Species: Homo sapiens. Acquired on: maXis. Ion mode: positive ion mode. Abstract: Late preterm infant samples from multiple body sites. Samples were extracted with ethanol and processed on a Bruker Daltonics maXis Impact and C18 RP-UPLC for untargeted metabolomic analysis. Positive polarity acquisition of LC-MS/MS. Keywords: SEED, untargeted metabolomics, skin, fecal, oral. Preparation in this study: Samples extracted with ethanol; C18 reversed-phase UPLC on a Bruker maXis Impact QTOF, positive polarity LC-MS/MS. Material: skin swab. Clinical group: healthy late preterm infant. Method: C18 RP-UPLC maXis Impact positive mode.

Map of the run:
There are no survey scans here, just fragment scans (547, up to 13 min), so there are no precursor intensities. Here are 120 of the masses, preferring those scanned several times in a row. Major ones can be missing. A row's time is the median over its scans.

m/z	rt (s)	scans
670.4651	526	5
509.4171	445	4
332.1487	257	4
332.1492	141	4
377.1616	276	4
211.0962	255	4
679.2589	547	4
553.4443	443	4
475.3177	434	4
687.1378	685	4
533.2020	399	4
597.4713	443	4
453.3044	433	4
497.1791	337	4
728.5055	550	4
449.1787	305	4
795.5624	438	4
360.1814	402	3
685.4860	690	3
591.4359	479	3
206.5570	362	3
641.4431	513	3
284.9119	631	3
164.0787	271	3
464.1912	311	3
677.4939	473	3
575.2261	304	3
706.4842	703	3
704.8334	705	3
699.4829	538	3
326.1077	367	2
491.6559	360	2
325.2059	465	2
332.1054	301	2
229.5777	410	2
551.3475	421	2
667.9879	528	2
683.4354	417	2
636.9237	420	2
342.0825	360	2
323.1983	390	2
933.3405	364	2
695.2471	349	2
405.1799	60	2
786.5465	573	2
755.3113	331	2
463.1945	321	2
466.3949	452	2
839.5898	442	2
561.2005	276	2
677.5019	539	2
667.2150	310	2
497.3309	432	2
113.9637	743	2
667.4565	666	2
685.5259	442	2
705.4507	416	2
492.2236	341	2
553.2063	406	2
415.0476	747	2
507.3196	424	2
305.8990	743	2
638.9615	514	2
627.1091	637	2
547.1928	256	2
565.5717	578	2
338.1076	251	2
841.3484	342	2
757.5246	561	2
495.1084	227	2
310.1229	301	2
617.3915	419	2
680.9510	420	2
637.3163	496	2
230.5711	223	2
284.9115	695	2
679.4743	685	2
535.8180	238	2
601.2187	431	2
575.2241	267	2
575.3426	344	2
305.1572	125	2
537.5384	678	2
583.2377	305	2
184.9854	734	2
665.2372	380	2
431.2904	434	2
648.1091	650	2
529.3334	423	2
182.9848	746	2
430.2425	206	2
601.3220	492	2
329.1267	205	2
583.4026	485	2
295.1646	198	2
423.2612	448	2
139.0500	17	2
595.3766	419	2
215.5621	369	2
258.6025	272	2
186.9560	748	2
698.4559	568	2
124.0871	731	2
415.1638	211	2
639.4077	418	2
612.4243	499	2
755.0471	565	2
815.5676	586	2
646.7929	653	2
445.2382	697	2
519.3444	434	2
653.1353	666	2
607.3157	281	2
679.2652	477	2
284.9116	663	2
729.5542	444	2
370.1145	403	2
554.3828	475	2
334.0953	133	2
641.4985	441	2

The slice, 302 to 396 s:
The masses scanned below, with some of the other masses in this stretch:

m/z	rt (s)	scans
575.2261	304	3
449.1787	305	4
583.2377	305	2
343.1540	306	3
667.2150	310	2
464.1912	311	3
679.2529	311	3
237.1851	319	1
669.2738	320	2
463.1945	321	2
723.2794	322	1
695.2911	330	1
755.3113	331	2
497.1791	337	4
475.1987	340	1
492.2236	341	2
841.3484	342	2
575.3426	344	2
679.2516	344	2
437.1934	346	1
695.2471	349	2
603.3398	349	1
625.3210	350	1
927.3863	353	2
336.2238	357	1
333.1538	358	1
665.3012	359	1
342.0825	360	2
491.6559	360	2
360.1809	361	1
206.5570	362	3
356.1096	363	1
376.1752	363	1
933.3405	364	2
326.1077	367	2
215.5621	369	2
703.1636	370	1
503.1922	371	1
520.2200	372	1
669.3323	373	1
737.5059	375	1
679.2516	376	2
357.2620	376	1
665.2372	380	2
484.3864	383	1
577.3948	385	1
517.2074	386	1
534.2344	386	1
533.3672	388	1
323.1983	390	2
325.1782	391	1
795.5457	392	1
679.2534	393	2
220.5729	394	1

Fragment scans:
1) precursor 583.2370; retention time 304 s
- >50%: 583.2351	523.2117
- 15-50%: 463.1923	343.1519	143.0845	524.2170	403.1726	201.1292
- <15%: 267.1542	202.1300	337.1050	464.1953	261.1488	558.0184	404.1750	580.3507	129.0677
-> Tentative composition C26H40NaO13+. A better scan would help confirm this.
Peak assignments:
201.1292: C14H17O+
267.1542: C13H24NaO4+
343.1519: C18H24NaO5+
403.1726: C20H28NaO7+
523.2117: C24H36NaO11+
583.2351: C26H40NaO13+ precursor

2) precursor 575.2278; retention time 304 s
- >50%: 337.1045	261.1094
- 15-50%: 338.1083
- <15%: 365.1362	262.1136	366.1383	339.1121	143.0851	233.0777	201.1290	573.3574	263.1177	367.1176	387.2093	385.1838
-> C31H36NaO9+; most likely C31H36O9 as [M+Na]+. No structure assigned. A better scan would help confirm this.
Peak assignments:
261.1094: C13H18NaO4+

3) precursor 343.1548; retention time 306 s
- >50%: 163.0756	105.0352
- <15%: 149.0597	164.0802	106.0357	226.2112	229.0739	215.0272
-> Tentatively Di(propylene glycol) dibenzoate, CC(COCC(C)OC(=O)c1ccccc1)OC(=O)c1ccccc1 (C20H22O5, [M+H]+). Likely class: Benzene and substituted derivatives.
Peak assignments:
105.0352: C7H5O+
149.0597: C9H9O2+
163.0756: C10H11O2+
Candidates for C20H22O5 [M+H]+, with the chance of each:
Di(propylene glycol) dibenzoate, CC(COCC(C)OC(=O)c1ccccc1)OC(=O)c1ccccc1: 0.60
2-(2-benzoyloxypropoxy)propyl benzoate, CC(COC(=O)c1ccccc1)OCC(C)OC(=O)c1ccccc1: 0.11
3-(3-benzoyloxypropoxy)propyl benzoate, O=C(OCCCOCCCOC(=O)c1ccccc1)c1ccccc1: 0.10
2-(1-benzoyloxypropan-2-yloxy)propyl benzoate, CC(COC(=O)c1ccccc1)OC(C)COC(=O)c1ccccc1: 0.09
other: 0.10

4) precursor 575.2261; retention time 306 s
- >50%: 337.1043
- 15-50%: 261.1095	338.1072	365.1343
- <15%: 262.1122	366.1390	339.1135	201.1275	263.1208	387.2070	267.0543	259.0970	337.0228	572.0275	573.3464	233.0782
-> Tentative composition C31H36NaO9+.
Peak assignments:
365.1343: C20H22NaO5+

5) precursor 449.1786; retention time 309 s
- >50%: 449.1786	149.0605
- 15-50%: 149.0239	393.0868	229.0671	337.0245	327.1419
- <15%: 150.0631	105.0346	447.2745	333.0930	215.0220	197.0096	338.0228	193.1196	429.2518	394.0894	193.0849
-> Tentative composition C21H30NaO9+. A better scan would help confirm this.
Peak assignments:
105.0346: C7H5O+
149.0239: C8H5O3+
149.0605: C9H9O2+
193.1196: C10H18NaO2+
197.0096: C8H5O6+
333.0930: C15H18NaO7+
449.1786: C21H30NaO9+ precursor

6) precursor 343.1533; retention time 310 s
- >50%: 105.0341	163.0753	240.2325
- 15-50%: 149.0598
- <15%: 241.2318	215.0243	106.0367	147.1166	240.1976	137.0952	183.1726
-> Tentatively Di(propylene glycol) dibenzoate, CC(COCC(C)OC(=O)c1ccccc1)OC(=O)c1ccccc1 or a related isomer (C20H22O5, [M+H]+). A better scan would help confirm this.
Peak assignments:
105.0341: C7H5O+
137.0952: C9H13O+
147.1166: C11H15+
149.0598: C9H9O2+
163.0753: C10H11O2+
Candidates for C20H22O5 [M+H]+, with the chance of each:
Di(propylene glycol) dibenzoate, CC(COCC(C)OC(=O)c1ccccc1)OC(=O)c1ccccc1: 0.25
2-(2-benzoyloxypropoxy)propyl benzoate, CC(COC(=O)c1ccccc1)OCC(C)OC(=O)c1ccccc1: 0.15
3-(3-benzoyloxypropoxy)propyl benzoate, O=C(OCCCOCCCOC(=O)c1ccccc1)c1ccccc1: 0.07
other: 0.53

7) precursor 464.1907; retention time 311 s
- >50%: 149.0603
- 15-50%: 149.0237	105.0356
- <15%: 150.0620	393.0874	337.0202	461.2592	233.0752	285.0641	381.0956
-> C23H30NO9+; most likely C23H26O9 as [M+NH4]+. No structure assigned. A better scan would help confirm this.
Peak assignments:
105.0356: C7H5O+
149.0237: C8H5O3+
149.0603: C9H9O2+
Candidates, with the chance of each:
O=C(OCCOCCOCCOCCOCCOc1ccc([N+](=O)[O-])cc1)c1ccccc1 as [M+H]+: 0.12
O=C(OCCOCCOCCOCCOC(=O)c1ccccc1C(=O)O)c1ccccc1 as [M+NH4]+ (in silico): 0.07
other: 0.81

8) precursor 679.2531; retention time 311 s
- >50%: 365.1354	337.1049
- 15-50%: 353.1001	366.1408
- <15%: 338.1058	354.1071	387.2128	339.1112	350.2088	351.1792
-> Tentative formulas, best first: C40H39O10+, score 0.13. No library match.

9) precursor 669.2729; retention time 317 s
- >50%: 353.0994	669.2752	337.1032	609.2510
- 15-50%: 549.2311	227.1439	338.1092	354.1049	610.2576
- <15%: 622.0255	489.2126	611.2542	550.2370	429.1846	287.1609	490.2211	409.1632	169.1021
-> Tentative composition C30H46NaO15+.
Peak assignments:
169.1021: C13H13+
227.1439: C16H19O+
287.1609: C16H24NaO3+
429.1846: C22H30NaO7+
489.2126: C24H34NaO9+
609.2510: C28H42NaO13+
669.2752: C30H46NaO15+ precursor

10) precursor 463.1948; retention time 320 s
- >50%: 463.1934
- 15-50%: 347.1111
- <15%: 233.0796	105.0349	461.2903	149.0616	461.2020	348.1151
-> Tentative composition C22H32NaO9+.
Peak assignments:
105.0349: C7H5O+
149.0616: C9H9O2+
347.1111: C16H20NaO7+
463.1934: C22H32NaO9+ precursor

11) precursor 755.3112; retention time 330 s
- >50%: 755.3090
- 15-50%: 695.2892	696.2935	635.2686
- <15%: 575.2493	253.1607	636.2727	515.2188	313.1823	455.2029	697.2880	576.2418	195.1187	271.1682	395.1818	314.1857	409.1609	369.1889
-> Tentative composition C34H52NaO17+.
Peak assignments:
195.1187: C15H15+
253.1607: C18H21O+
313.1823: C20H25O3+
455.2029: C24H32NaO7+
515.2188: C24H35O12+
575.2493: C28H40NaO11+
695.2892: C32H48NaO15+
755.3090: C34H52NaO17+ precursor

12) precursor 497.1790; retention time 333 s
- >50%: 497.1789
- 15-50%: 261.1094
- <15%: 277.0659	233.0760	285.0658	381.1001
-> C25H30NaO9+; most likely C25H30O9 as [M+Na]+. No structure assigned. A better scan would help confirm this.
Peak assignments:
261.1094: C13H18NaO4+
277.0659: C12H14NaO6+
497.1789: C25H30NaO9+ precursor

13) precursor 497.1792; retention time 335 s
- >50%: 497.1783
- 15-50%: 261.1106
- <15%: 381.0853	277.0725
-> C25H30NaO9+; most likely C25H30O9 as [M+Na]+. No structure assigned. A better scan would help confirm this.
Peak assignments:
277.0725: C14H13O6+
497.1783: C25H30NaO9+ precursor

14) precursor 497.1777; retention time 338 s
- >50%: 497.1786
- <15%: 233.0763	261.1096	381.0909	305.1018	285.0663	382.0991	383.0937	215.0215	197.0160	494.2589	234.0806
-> C25H30NaO9+; most likely C25H30O9 as [M+Na]+. No structure assigned.
Peak assignments:
215.0215: C8H7O7+
233.0763: C11H14NaO4+
381.0909: C19H18NaO7+
497.1786: C25H30NaO9+ precursor

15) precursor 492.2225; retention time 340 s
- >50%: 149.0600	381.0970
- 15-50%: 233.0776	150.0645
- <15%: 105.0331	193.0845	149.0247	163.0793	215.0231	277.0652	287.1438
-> Appears at about the same time as scan 12, and together they fit one molecule, C25H30O9, as [M+Na]+ there and [M+NH4]+ here. So this ion is probably C25H34NO9+.

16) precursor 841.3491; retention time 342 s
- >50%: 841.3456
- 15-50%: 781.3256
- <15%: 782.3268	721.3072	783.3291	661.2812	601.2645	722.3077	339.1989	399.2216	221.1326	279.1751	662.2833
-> Precursor loses C2H4O2 to 781.3256, C6H12O6 to 661.2812. Formula: undetermined. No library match.

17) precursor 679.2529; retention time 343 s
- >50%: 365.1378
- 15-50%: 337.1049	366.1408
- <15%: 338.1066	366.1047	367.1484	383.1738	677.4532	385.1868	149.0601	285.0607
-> Tentative formulas, best first: C40H39O10+, score 0.12. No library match.

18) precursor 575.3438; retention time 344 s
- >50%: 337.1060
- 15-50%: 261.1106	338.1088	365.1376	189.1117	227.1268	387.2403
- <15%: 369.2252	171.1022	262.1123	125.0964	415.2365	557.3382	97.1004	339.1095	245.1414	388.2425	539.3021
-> Tentative composition C29H51O11+. A better scan would help confirm this. Much of the strong signal is not assigned to this ion.

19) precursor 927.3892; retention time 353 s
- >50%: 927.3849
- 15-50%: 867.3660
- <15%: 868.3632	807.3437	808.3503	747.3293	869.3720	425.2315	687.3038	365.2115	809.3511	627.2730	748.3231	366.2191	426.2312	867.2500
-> Precursor loses C2H4O2 to 867.3660, C6H12O6 to 747.3293. Formula: undetermined. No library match.

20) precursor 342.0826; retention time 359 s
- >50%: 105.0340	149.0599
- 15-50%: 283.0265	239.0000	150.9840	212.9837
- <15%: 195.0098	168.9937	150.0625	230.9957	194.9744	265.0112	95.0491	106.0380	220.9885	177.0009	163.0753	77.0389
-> Probably not a sample metabolite as such: calcium adduct ion, CaC17H19N2OCl+.

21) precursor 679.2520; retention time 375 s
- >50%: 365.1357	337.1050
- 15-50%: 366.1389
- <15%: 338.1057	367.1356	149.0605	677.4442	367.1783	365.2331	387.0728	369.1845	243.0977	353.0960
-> C38H40NaO10+; most likely C19H20O5 as [2M+Na]+. No structure assigned. This ion alone may not settle the call.

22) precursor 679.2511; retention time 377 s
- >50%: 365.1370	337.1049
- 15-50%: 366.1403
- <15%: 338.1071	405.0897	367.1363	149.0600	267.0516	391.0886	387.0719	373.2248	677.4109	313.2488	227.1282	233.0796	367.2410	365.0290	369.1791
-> C38H40NaO10+; most likely C19H20O5 as [2M+Na]+. No structure assigned. This ion alone may not settle the call.

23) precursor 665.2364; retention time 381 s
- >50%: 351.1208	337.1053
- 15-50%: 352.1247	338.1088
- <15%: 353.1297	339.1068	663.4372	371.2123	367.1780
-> Tentative formulas, best first: C39H37O10+, score 0.13. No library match.

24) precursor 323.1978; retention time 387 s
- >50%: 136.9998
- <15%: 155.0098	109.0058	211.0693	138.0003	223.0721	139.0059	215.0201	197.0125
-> Likely butyl 3-dibutoxyphosphorylpropanoate, CCCCOC(=O)CCP(=O)(OCCCC)OCCCC (C15H31O5P, [M+H]+).
Peak assignments:
109.0058: C2H6O3P+
136.9998: C3H6O4P+
155.0098: C3H8O5P+
Candidates for C15H31O5P [M+H]+, with the chance of each:
butyl 3-dibutoxyphosphorylpropanoate, CCCCOC(=O)CCP(=O)(OCCCC)OCCCC: 0.72
other: 0.28

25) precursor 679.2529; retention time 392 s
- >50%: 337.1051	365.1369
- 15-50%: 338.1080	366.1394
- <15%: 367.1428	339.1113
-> C38H40NaO10+; most likely C19H20O5 as [2M+Na]+. No structure assigned. This ion alone may not settle the call.

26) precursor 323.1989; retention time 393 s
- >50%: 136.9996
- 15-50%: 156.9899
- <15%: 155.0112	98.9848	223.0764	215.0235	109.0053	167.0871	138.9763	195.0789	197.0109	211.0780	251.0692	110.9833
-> C15H32O5P+; most likely C15H31O5P as [M+H]+. No structure assigned.
Peak assignments:
98.9848: H4O4P+
109.0053: C2H6O3P+
110.9833: CH4O4P+
136.9996: C3H6O4P+
195.0789: C7H16O4P+
Candidates for C15H31O5P [M+H]+, with the chance of each:
butyl 3-dibutoxyphosphorylpropanoate, CCCCOC(=O)CCP(=O)(OCCCC)OCCCC: 0.35
butyl 2-dibutoxyphosphorylpropanoate, CCCCOC(=O)C(C)P(=O)(OCCCC)OCCCC: 0.07
other: 0.58

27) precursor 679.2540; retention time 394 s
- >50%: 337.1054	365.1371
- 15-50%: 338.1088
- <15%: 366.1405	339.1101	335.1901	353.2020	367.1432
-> Tentative composition C38H40NaO10+. This ion alone may not settle the call.

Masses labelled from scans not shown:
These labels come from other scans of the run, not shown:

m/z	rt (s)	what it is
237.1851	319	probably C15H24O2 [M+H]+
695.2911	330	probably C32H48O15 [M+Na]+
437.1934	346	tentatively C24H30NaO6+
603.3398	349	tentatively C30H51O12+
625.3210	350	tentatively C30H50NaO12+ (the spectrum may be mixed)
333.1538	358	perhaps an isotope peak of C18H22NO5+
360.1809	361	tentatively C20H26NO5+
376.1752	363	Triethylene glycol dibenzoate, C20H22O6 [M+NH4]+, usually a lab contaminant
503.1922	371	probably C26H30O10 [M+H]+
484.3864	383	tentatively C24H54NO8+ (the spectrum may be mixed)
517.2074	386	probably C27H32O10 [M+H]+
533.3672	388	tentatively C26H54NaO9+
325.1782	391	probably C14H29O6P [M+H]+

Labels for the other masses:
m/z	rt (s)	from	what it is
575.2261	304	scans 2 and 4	probably C31H36O9 [M+Na]+
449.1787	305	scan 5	tentatively C21H30NaO9+
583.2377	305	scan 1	tentatively C26H40NaO13+
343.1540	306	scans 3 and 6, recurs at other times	tentatively Di(propylene glycol) dibenzoate, C20H22O5 [M+H]+, usually a lab contaminant (perhaps background, or a peak's tail)
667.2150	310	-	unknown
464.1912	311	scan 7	probably C23H26O9 [M+NH4]+
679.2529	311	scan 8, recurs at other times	unknown (perhaps background, or a peak's tail)
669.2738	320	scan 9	tentatively C30H46NaO15+
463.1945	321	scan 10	tentatively C22H32NaO9+
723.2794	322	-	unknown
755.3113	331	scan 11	tentatively C34H52NaO17+
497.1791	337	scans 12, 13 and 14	probably C25H30O9 [M+Na]+
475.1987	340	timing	probably [M+H]+ of the molecule that gives 497.1791 (C25H30O9)
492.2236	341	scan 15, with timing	probably [M+NH4]+ of the molecule that gives 497.1791 (C25H30O9)
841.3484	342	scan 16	unknown
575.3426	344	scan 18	tentatively C29H51O11+ (the spectrum may be mixed)
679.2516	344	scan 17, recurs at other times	unknown (perhaps background, or a peak's tail)
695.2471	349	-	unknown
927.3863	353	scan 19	unknown
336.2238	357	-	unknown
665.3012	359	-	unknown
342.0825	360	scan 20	probably a calcium adduct ion
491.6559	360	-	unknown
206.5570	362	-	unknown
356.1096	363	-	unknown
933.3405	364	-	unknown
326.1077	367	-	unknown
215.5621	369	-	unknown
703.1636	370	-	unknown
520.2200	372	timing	probably [M+NH4]+ of the molecule that gives 503.1922 (C26H30O10)
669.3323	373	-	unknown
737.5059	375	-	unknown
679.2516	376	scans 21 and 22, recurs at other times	probably C19H20O5 [2M+Na]+ (perhaps background, or a peak's tail)
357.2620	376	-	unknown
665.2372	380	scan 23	unknown
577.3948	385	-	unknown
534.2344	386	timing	probably [M+NH4]+ of the molecule that gives 517.2074 (C27H32O10)
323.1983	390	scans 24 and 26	likely butyl 3-dibutoxyphosphorylpropanoate, C15H31O5P [M+H]+, usually a lab contaminant
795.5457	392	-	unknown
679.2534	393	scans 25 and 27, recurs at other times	probably C19H20O5 [2M+Na]+ (perhaps background, or a peak's tail)
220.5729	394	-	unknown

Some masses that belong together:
- At 337 s, 3 masses probably come from one molecule, C25H30O9: 497.1791 [M+Na]+, 475.1987 [M+H]+ and 492.2236 [M+NH4]+.
- At 371 s, 2 masses probably come from one molecule, C26H30O10: 503.1922 [M+H]+ and 520.2200 [M+NH4]+.
- At 386 s, 2 masses probably come from one molecule, C27H32O10: 517.2074 [M+H]+ and 534.2344 [M+NH4]+.